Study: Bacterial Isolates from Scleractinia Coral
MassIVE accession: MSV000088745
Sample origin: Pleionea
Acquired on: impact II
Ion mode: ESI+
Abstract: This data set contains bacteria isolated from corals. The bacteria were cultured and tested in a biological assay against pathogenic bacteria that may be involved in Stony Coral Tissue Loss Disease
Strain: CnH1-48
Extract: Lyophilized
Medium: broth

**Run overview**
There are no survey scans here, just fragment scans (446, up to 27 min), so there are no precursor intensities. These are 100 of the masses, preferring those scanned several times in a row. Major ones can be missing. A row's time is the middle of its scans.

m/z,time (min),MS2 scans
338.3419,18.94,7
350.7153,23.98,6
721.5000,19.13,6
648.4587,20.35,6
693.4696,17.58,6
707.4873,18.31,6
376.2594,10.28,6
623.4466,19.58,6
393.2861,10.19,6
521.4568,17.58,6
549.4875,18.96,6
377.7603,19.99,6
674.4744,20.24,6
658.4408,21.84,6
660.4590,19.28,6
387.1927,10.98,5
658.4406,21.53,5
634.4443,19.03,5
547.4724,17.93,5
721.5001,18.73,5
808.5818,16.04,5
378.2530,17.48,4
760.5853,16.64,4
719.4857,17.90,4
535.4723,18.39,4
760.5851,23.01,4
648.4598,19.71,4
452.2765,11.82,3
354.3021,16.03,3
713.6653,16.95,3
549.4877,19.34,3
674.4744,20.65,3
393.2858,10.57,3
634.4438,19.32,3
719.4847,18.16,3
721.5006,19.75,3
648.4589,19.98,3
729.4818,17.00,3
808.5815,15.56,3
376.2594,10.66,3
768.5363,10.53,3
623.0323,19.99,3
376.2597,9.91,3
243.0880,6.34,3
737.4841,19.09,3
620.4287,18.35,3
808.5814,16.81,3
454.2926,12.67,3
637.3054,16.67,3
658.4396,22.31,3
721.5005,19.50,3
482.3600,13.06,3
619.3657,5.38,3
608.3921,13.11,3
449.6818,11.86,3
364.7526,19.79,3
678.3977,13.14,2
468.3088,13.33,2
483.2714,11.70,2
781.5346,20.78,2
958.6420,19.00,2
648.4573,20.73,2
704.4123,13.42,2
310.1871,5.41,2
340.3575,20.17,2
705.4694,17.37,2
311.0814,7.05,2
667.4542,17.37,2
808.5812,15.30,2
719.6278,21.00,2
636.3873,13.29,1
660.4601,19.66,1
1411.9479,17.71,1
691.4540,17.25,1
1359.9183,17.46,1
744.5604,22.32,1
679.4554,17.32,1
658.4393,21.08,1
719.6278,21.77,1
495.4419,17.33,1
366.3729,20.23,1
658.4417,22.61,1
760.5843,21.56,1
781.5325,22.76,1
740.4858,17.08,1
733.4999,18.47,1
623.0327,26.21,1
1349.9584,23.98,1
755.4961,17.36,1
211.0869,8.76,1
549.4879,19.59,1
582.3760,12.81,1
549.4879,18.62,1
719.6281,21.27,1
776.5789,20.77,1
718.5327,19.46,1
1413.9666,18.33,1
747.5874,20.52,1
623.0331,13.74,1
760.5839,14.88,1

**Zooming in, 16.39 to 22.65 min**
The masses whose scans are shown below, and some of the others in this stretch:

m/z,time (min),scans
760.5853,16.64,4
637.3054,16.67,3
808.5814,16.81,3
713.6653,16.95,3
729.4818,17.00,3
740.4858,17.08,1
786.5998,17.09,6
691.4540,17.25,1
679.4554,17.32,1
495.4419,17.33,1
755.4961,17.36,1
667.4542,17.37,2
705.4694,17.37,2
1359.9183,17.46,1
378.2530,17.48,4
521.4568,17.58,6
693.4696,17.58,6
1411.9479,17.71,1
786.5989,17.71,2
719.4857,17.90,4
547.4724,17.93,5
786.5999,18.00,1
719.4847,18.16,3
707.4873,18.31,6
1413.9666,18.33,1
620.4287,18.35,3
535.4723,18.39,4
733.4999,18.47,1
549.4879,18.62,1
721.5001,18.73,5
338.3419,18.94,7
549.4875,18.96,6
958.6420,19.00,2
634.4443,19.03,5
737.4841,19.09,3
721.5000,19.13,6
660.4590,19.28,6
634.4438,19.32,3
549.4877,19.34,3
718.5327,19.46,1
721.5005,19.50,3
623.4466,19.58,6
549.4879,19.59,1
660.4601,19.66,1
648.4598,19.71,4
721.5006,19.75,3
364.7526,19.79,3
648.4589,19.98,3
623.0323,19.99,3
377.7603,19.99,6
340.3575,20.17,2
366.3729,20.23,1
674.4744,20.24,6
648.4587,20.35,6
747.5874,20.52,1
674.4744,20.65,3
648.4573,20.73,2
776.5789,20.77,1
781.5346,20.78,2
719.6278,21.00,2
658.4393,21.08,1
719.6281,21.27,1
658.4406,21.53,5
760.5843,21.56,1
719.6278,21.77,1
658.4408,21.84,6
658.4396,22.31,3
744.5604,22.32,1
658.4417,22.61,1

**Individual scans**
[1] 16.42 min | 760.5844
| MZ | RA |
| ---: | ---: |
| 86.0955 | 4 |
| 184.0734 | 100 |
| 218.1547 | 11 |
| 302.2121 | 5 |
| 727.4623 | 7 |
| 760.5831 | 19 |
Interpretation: [M+H]+ of PC 34:1, C42H82NO8P (rule-based lipid annotation). Sum composition; the individual chains are not resolved.
Fragment ions:
86.0955 C5H12N+
184.0734 C5H15NO4P+
760.5831 C42H83NO8P+ (precursor)

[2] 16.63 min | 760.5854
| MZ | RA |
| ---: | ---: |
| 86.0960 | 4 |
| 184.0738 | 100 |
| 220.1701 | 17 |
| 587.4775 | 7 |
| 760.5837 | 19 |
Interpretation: Ion C42H83NO8P+, likely [M+H]+ of C42H82NO8P; structure open. (p = 0.95). Likely class: Glycerophospholipids.
Fragment ions:
86.0960 C5H12N+
587.4775 C34H68O5P+
760.5837 C42H83NO8P+ (precursor)

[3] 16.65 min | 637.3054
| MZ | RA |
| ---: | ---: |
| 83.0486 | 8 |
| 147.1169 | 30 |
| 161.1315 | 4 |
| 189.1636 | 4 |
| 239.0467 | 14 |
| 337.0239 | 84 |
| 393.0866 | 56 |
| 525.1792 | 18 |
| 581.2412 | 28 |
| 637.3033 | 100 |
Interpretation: Tentatively CC(C)(C)c1ccc(OP2(=O)OCC3(CO2)COP(=O)(Oc2ccc(C(C)(C)C)cc2C(C)(C)C)OC3)c(C(C)(C)C)c1 (C33H50O8P2, [M+H]+). (p = 0.63).
Candidates for C33H50O8P2 [M+H]+, with the chance of each:
CC(C)(C)c1ccc(OP2(=O)OCC3(CO2)COP(=O)(Oc2ccc(C(C)(C)C)cc2C(C)(C)C)OC3)c(C(C)(C)C)c1 63%
not listed 37%
Fragment ions:
83.0486 C5H7O+
147.1169 C11H15+
161.1315 C12H17+
189.1636 C14H21+
393.0866 C15H23O8P2+
525.1792 C25H35O8P2+
581.2412 C29H43O8P2+ (loss of C4H8)
637.3033 C33H51O8P2+ (precursor)

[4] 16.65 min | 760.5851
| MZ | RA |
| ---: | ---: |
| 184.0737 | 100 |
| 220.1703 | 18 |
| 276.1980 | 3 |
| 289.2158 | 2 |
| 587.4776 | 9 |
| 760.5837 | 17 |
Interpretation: Level 3: PC 34:1 | C42H82NO8P | [M+H]+.
Fragment ions:
587.4776 C34H68O5P+
760.5837 C42H83NO8P+ (precursor)

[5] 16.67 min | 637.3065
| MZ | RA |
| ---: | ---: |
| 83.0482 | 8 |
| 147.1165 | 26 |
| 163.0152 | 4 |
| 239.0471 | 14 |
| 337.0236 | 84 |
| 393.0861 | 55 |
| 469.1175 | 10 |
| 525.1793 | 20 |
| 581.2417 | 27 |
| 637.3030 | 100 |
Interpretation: Tentatively CC(C)(C)c1ccc(OP2(=O)OCC3(CO2)COP(=O)(Oc2ccc(C(C)(C)C)cc2C(C)(C)C)OC3)c(C(C)(C)C)c1 (C33H50O8P2, [M+H]+). (p = 0.64).
Candidates for C33H50O8P2 [M+H]+, with the chance of each:
CC(C)(C)c1ccc(OP2(=O)OCC3(CO2)COP(=O)(Oc2ccc(C(C)(C)C)cc2C(C)(C)C)OC3)c(C(C)(C)C)c1 64%
not listed 36%
Fragment ions:
83.0482 C5H7O+
147.1165 C11H15+
163.0152 C5H8O4P+
393.0861 C15H23O8P2+
469.1175 C21H27O8P2+
525.1793 C25H35O8P2+
581.2417 C29H43O8P2+ (loss of C4H8)
637.3030 C33H51O8P2+ (precursor)

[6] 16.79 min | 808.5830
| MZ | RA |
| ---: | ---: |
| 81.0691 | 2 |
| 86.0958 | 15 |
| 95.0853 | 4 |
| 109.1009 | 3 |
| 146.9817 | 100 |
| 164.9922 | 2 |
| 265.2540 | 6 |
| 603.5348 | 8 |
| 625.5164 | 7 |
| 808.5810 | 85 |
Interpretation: Ion C44H84NNaO8P+, likely [M+Na]+ of C44H84NO8P; structure open. (p = 0.80). Likely class: Glycerophospholipids.
Fragment ions:
86.0958 C5H12N+
95.0853 C7H11+
146.9817 C2H5NaO4P+
808.5810 C44H84NNaO8P+ (precursor)

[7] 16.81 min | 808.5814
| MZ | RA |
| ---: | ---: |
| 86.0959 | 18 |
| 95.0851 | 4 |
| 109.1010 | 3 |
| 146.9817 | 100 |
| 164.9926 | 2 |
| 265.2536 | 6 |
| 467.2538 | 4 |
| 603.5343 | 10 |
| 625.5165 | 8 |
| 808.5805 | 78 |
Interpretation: Ion C44H84NNaO8P+, likely [M+Na]+ of C44H84NO8P; structure open. (p = 0.81). Likely class: Glycerophospholipids.
Fragment ions:
86.0959 C5H12N+
146.9817 C2H5NaO4P+
808.5805 C44H84NNaO8P+ (precursor)

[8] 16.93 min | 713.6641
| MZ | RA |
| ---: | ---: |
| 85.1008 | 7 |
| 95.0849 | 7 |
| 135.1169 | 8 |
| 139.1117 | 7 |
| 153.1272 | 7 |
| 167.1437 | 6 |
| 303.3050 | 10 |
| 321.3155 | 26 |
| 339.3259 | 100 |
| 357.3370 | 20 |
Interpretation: The ion is C44H89O6+. (p = 0.97). Likely class: Fatty Acyls.
Fragment ions:
85.1008 C6H13+
95.0849 C7H11+
135.1169 C10H15+
139.1117 C9H15O+
153.1272 C10H17O+
321.3155 C22H41O+
339.3259 C22H43O2+

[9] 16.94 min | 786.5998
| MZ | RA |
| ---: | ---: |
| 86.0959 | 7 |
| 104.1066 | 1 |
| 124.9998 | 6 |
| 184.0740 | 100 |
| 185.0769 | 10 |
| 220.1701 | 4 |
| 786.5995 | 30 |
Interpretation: Fragments are those of a phosphatidylcholine. Mass fits PC 36:2, C44H84NO8P, as [M+H]+. Sum composition; the individual chains are not resolved.
Fragment ions:
86.0959 C5H12N+
124.9998 C2H6O4P+
786.5995 C44H85NO8P+ (precursor)

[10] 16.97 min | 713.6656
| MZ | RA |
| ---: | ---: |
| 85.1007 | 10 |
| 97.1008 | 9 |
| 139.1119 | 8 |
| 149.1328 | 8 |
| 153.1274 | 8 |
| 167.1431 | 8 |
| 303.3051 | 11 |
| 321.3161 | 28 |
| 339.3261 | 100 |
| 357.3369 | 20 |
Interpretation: The ion is C44H89O6+. (p = 0.97). Likely class: Fatty Acyls.
Fragment ions:
85.1007 C6H13+
97.1008 C7H13+
139.1119 C9H15O+
153.1274 C10H17O+
167.1431 C11H19O+
339.3261 C22H43O2+

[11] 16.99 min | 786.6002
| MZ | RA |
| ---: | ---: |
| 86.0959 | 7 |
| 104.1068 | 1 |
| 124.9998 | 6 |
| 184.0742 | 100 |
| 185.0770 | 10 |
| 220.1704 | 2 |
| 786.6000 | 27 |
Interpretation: The ion is C44H85NO8P+. (p = 1.00). Likely class: Glycerophospholipids.
Fragment ions:
86.0959 C5H12N+
124.9998 C2H6O4P+
786.6000 C44H85NO8P+ (precursor)

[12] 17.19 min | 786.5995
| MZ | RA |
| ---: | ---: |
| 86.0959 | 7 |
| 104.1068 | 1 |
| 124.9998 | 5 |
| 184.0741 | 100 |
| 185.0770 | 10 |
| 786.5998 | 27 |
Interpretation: The ion is C44H85NO8P+. (p = 1.00). Likely class: Glycerophospholipids.
Fragment ions:
86.0959 C5H12N+
124.9998 C2H6O4P+
786.5998 C44H85NO8P+ (precursor)

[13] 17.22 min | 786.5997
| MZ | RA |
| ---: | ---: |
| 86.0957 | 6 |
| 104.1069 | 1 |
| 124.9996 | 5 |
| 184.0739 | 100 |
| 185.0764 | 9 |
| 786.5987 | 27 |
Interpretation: Fragments are those of a phosphatidylcholine. Mass fits PC 36:2, C44H84NO8P, as [M+H]+.
Fragment ions:
86.0957 C5H12N+
124.9996 C2H6O4P+
786.5987 C44H85NO8P+ (precursor)

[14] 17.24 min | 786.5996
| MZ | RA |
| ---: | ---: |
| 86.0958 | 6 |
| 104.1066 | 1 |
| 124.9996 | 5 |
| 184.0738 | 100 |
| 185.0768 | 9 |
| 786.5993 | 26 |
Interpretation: Lipid: PC 36:2 (C44H84NO8P, [M+H]+).
Fragment ions:
86.0958 C5H12N+
124.9996 C2H6O4P+
786.5993 C44H85NO8P+ (precursor)

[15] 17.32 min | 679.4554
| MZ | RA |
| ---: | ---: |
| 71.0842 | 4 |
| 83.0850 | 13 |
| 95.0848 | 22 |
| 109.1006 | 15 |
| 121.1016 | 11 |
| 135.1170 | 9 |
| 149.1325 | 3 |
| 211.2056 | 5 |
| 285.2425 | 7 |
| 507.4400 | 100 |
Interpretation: Small ions: 135.1170 C10H15+, 109.1006 C8H13+, 95.0848 C7H11+, 83.0850 C6H11+.

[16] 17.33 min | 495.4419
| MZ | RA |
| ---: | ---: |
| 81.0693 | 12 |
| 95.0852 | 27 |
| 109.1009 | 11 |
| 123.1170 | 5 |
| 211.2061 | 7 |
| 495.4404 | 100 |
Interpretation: Ion formula probably C31H59O4+.
Fragment ions:
81.0693 C6H9+
95.0852 C7H11+
109.1009 C8H13+
123.1170 C9H15+
495.4404 C31H59O4+ (precursor)

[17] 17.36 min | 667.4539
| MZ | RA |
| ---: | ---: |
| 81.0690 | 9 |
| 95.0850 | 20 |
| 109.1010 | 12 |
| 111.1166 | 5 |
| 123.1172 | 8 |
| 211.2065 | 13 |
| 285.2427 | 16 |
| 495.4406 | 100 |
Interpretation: Ion C34H68O10P+, likely [M+H]+ of C34H67O10P; structure open. (p = 0.78). Likely class: Glycerophospholipids.
Fragment ions:
81.0690 C6H9+
95.0850 C7H11+
109.1010 C8H13+
111.1166 C8H15+
123.1172 C9H15+
285.2427 C17H33O3+
495.4406 C31H59O4+

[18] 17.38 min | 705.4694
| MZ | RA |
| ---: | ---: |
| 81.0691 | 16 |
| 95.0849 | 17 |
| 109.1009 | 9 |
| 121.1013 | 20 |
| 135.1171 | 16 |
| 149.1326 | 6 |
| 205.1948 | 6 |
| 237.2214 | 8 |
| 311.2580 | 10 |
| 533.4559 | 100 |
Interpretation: Ion C37H70O10P+, likely [M+H]+ of C37H69O10P; structure open. (p = 0.96). Likely class: Glycerophospholipids.
Fragment ions:
81.0691 C6H9+
95.0849 C7H11+
109.1009 C8H13+
121.1013 C9H13+
135.1171 C10H15+
149.1326 C11H17+
205.1948 C15H25+
237.2214 C16H29O+
311.2580 C19H35O3+
533.4559 C34H61O4+

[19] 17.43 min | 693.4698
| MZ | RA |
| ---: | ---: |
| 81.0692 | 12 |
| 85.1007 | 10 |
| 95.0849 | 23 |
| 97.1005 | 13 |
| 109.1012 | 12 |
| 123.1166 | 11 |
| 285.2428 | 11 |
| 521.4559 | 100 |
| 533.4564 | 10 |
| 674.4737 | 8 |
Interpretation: Ion C36H70O10P+, likely [M+H]+ of C36H69O10P; structure open. (p = 0.97). Likely class: Glycerophospholipids.
Fragment ions:
81.0692 C6H9+
85.1007 C6H13+
95.0849 C7H11+
97.1005 C7H13+
109.1012 C8H13+
123.1166 C9H15+
521.4559 C33H61O4+
533.4564 C34H61O4+

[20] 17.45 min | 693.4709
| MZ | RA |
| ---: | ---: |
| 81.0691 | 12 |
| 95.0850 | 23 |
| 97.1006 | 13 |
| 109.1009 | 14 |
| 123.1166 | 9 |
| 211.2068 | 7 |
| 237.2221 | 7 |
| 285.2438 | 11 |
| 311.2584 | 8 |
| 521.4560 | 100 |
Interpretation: Ion C36H70O10P+, likely [M+H]+ of C36H69O10P; structure open. (p = 0.99). Likely class: Glycerophospholipids.
Fragment ions:
81.0691 C6H9+
95.0850 C7H11+
97.1006 C7H13+
109.1009 C8H13+
123.1166 C9H15+
311.2584 C19H35O3+
521.4560 C33H61O4+

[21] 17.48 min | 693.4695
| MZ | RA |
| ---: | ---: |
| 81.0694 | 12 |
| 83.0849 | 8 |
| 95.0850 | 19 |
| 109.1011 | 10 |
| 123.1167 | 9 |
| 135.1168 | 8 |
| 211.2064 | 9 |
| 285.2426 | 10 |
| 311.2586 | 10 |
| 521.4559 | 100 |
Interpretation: Ion C36H70O10P+, likely [M+H]+ of C36H69O10P; structure open. (p = 0.99). Likely class: Glycerophospholipids.
Fragment ions:
81.0694 C6H9+
83.0849 C6H11+
95.0850 C7H11+
109.1011 C8H13+
123.1167 C9H15+
135.1168 C10H15+
285.2426 C17H33O3+
521.4559 C33H61O4+

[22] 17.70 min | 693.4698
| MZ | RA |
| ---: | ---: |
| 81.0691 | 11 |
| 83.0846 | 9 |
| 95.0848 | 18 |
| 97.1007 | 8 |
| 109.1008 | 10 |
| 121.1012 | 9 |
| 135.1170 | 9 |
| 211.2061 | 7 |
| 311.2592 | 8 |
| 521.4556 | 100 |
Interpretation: Ion C36H70O10P+, likely [M+H]+ of C36H69O10P; structure open. (p = 1.00). Likely class: Glycerophospholipids.
Fragment ions:
81.0691 C6H9+
83.0846 C6H11+
95.0848 C7H11+
97.1007 C7H13+
109.1008 C8H13+
121.1012 C9H13+
135.1170 C10H15+
521.4556 C33H61O4+

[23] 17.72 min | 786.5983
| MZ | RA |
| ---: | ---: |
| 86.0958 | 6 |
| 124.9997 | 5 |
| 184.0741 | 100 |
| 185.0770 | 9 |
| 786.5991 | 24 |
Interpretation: The ion is C44H85NO8P+. (p = 1.00). Likely class: Glycerophospholipids.
Fragment ions:
86.0958 C5H12N+
124.9997 C2H6O4P+
786.5991 C44H85NO8P+ (precursor)

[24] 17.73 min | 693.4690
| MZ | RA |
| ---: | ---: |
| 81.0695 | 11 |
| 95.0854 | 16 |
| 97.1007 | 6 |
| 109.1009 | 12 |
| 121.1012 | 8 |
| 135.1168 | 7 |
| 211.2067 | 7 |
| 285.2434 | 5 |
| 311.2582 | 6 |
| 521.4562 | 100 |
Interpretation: Ion C36H70O10P+, likely [M+H]+ of C36H69O10P; structure open. (p = 0.99). Likely class: Glycerophospholipids.
Fragment ions:
81.0695 C6H9+
95.0854 C7H11+
97.1007 C7H13+
109.1009 C8H13+
121.1012 C9H13+
135.1168 C10H15+
311.2582 C19H35O3+
521.4562 C33H61O4+

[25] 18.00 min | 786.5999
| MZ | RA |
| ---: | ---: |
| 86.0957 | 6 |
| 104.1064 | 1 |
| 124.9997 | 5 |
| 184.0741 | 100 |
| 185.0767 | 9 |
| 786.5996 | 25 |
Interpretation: Level 3: PC 36:2 | C44H84NO8P | [M+H]+. Sum composition; the individual chains are not resolved.
Fragment ions:
86.0957 C5H12N+
124.9997 C2H6O4P+
786.5996 C44H85NO8P+ (precursor)

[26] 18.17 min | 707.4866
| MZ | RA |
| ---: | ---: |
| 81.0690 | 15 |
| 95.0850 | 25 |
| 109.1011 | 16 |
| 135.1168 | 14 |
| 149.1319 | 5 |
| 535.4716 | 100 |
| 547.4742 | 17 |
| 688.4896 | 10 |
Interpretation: Ion C37H72O10P+, likely [M+H]+ of C37H71O10P; structure open. (p = 0.96). Likely class: Glycerophospholipids.
Fragment ions:
81.0690 C6H9+
95.0850 C7H11+
109.1011 C8H13+
135.1168 C10H15+
149.1319 C11H17+
535.4716 C34H63O4+

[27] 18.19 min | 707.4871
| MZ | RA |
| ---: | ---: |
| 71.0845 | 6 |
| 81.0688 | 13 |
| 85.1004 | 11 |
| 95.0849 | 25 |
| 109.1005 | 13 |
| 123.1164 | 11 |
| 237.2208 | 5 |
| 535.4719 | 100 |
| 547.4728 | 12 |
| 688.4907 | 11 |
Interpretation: Ion C37H72O10P+, likely [M+H]+ of C37H71O10P; structure open. (p = 0.96). Likely class: Glycerophospholipids.
Fragment ions:
71.0845 C5H11+
81.0688 C6H9+
85.1004 C6H13+
95.0849 C7H11+
109.1005 C8H13+
123.1164 C9H15+
237.2208 C16H29O+
535.4719 C34H63O4+

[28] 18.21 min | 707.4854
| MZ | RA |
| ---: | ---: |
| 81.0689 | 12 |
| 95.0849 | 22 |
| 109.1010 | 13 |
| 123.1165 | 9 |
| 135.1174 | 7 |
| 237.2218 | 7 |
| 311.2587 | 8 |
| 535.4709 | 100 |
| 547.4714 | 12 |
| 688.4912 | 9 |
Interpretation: Ion C37H72O10P+, likely [M+H]+ of C37H71O10P; structure open. (p = 0.96). Likely class: Glycerophospholipids.
Fragment ions:
81.0689 C6H9+
95.0849 C7H11+
109.1010 C8H13+
123.1165 C9H15+
535.4709 C34H63O4+
547.4714 C35H63O4+

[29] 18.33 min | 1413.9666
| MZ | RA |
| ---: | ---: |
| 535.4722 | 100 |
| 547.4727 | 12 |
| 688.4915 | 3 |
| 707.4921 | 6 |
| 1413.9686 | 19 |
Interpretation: Elutes with scan 26, and the two masses fit one molecule, C37H71O10P, as [M+H]+ there and [2M+H]+ here. That would make the ion C74H143O20P2+.

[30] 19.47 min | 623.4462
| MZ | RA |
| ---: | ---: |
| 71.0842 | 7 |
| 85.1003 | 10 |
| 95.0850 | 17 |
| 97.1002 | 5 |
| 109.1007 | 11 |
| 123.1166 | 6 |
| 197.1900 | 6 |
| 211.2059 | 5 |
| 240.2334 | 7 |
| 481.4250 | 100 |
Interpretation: Small ions: 123.1166 C9H15+, 109.1007 C8H13+, 95.0850 C7H11+, 85.1003 C6H13+, 71.0842 C5H11+.

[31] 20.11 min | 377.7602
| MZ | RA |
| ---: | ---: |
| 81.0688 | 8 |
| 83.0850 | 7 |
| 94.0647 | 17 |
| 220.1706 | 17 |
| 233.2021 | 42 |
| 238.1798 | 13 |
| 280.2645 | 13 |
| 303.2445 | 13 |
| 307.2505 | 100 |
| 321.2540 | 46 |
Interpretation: Small ions: 94.0647 C6H8N+, 83.0850 C6H11+, 81.0688 C6H9+.

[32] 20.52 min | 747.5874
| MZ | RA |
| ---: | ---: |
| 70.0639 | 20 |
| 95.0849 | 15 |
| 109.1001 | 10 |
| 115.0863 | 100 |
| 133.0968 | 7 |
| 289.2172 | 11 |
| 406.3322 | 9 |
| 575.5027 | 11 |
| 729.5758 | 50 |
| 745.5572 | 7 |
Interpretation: Precursor loses H2O to 729.5758. Small ions: 115.0863 C5H11N2O+, 109.1001 C8H13+, 95.0849 C7H11+, 70.0639 C4H8N+.

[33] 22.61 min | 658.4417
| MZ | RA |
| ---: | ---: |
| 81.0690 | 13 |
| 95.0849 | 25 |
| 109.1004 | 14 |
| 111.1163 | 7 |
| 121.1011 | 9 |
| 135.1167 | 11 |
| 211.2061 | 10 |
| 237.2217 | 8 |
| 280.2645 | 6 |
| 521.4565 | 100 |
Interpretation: Likely the lipid PE 28:0 (C33H66NO8P, [M+Na]+). (p = 0.78).
Fragment ions:
81.0690 C6H9+
95.0849 C7H11+
109.1004 C8H13+
111.1163 C8H15+
121.1011 C9H13+
135.1167 C10H15+

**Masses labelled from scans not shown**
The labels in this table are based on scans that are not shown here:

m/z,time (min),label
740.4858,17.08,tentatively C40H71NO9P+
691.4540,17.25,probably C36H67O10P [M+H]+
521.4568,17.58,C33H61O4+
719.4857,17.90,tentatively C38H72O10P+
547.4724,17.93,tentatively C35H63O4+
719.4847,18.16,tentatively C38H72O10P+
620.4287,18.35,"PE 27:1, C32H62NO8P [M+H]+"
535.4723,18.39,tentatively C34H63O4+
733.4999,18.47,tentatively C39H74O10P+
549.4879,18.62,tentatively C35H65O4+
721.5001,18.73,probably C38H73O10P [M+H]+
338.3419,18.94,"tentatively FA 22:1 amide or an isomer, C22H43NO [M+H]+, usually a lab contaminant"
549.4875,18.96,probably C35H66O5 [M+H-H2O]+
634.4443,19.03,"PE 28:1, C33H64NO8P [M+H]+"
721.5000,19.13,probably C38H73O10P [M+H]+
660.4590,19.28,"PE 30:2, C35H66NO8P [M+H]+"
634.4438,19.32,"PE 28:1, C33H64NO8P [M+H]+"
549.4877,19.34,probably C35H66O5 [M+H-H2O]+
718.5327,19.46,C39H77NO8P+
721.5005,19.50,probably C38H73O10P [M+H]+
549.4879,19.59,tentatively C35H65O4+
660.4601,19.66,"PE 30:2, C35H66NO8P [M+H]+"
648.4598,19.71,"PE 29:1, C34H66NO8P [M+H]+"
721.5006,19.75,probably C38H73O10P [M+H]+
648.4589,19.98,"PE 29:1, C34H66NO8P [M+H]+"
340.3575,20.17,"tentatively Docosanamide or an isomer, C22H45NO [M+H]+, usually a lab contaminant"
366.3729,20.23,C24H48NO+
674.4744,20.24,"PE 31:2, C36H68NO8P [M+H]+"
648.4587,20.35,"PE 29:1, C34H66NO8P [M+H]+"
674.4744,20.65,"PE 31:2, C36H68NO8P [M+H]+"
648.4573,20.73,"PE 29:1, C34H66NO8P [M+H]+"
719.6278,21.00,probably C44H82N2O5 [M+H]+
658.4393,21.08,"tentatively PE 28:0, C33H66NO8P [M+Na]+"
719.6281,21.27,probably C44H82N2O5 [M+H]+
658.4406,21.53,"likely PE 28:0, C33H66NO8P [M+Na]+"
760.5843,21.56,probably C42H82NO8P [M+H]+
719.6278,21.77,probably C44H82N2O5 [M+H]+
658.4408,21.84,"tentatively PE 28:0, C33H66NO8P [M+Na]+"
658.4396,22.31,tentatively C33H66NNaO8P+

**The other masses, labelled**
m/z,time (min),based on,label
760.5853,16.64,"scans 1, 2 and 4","PC 34:1, C42H82NO8P [M+H]+"
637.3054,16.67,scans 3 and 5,"tentatively CC(C)(C)c1ccc(OP2(=O)OCC3(CO2)COP(=O)(Oc2ccc(C(C)(C)C)cc2C(C)(C)C)OC3)c(C(C)(C)C)c1, C33H50O8P2 [M+H]+, usually a lab contaminant"
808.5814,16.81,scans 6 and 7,probably C44H84NO8P [M+Na]+
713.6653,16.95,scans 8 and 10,C44H89O6+
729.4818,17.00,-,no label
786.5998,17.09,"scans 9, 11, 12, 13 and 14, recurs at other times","PC 36:2, C44H84NO8P [M+H]+ (perhaps background, or a peak's tail)"
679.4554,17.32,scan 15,no label
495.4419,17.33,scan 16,tentatively C31H59O4+
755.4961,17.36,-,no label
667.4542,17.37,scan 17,probably C34H67O10P [M+H]+
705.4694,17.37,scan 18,probably C37H69O10P [M+H]+
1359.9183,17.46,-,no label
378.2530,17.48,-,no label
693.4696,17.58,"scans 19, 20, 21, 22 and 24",probably C36H69O10P [M+H]+
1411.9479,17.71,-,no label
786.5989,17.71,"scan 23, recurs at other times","C44H85NO8P+ (perhaps background, or a peak's tail)"
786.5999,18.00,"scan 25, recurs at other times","PC 36:2, C44H84NO8P [M+H]+ (perhaps background, or a peak's tail)"
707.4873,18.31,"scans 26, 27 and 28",probably C37H71O10P [M+H]+
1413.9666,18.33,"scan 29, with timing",probably [2M+H]+ of the molecule that gives 707.4873 (C37H71O10P)
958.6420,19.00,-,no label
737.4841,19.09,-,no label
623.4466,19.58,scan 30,no label
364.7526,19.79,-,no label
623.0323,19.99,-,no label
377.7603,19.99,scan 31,no label
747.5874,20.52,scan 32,no label
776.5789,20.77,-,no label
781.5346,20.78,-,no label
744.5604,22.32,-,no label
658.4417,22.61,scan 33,"likely PE 28:0, C33H66NO8P [M+Na]+"

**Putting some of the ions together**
- At 18.31 min, 2 masses probably come from one molecule, C37H71O10P: 707.4873 [M+H]+ and 1413.9666 [2M+H]+.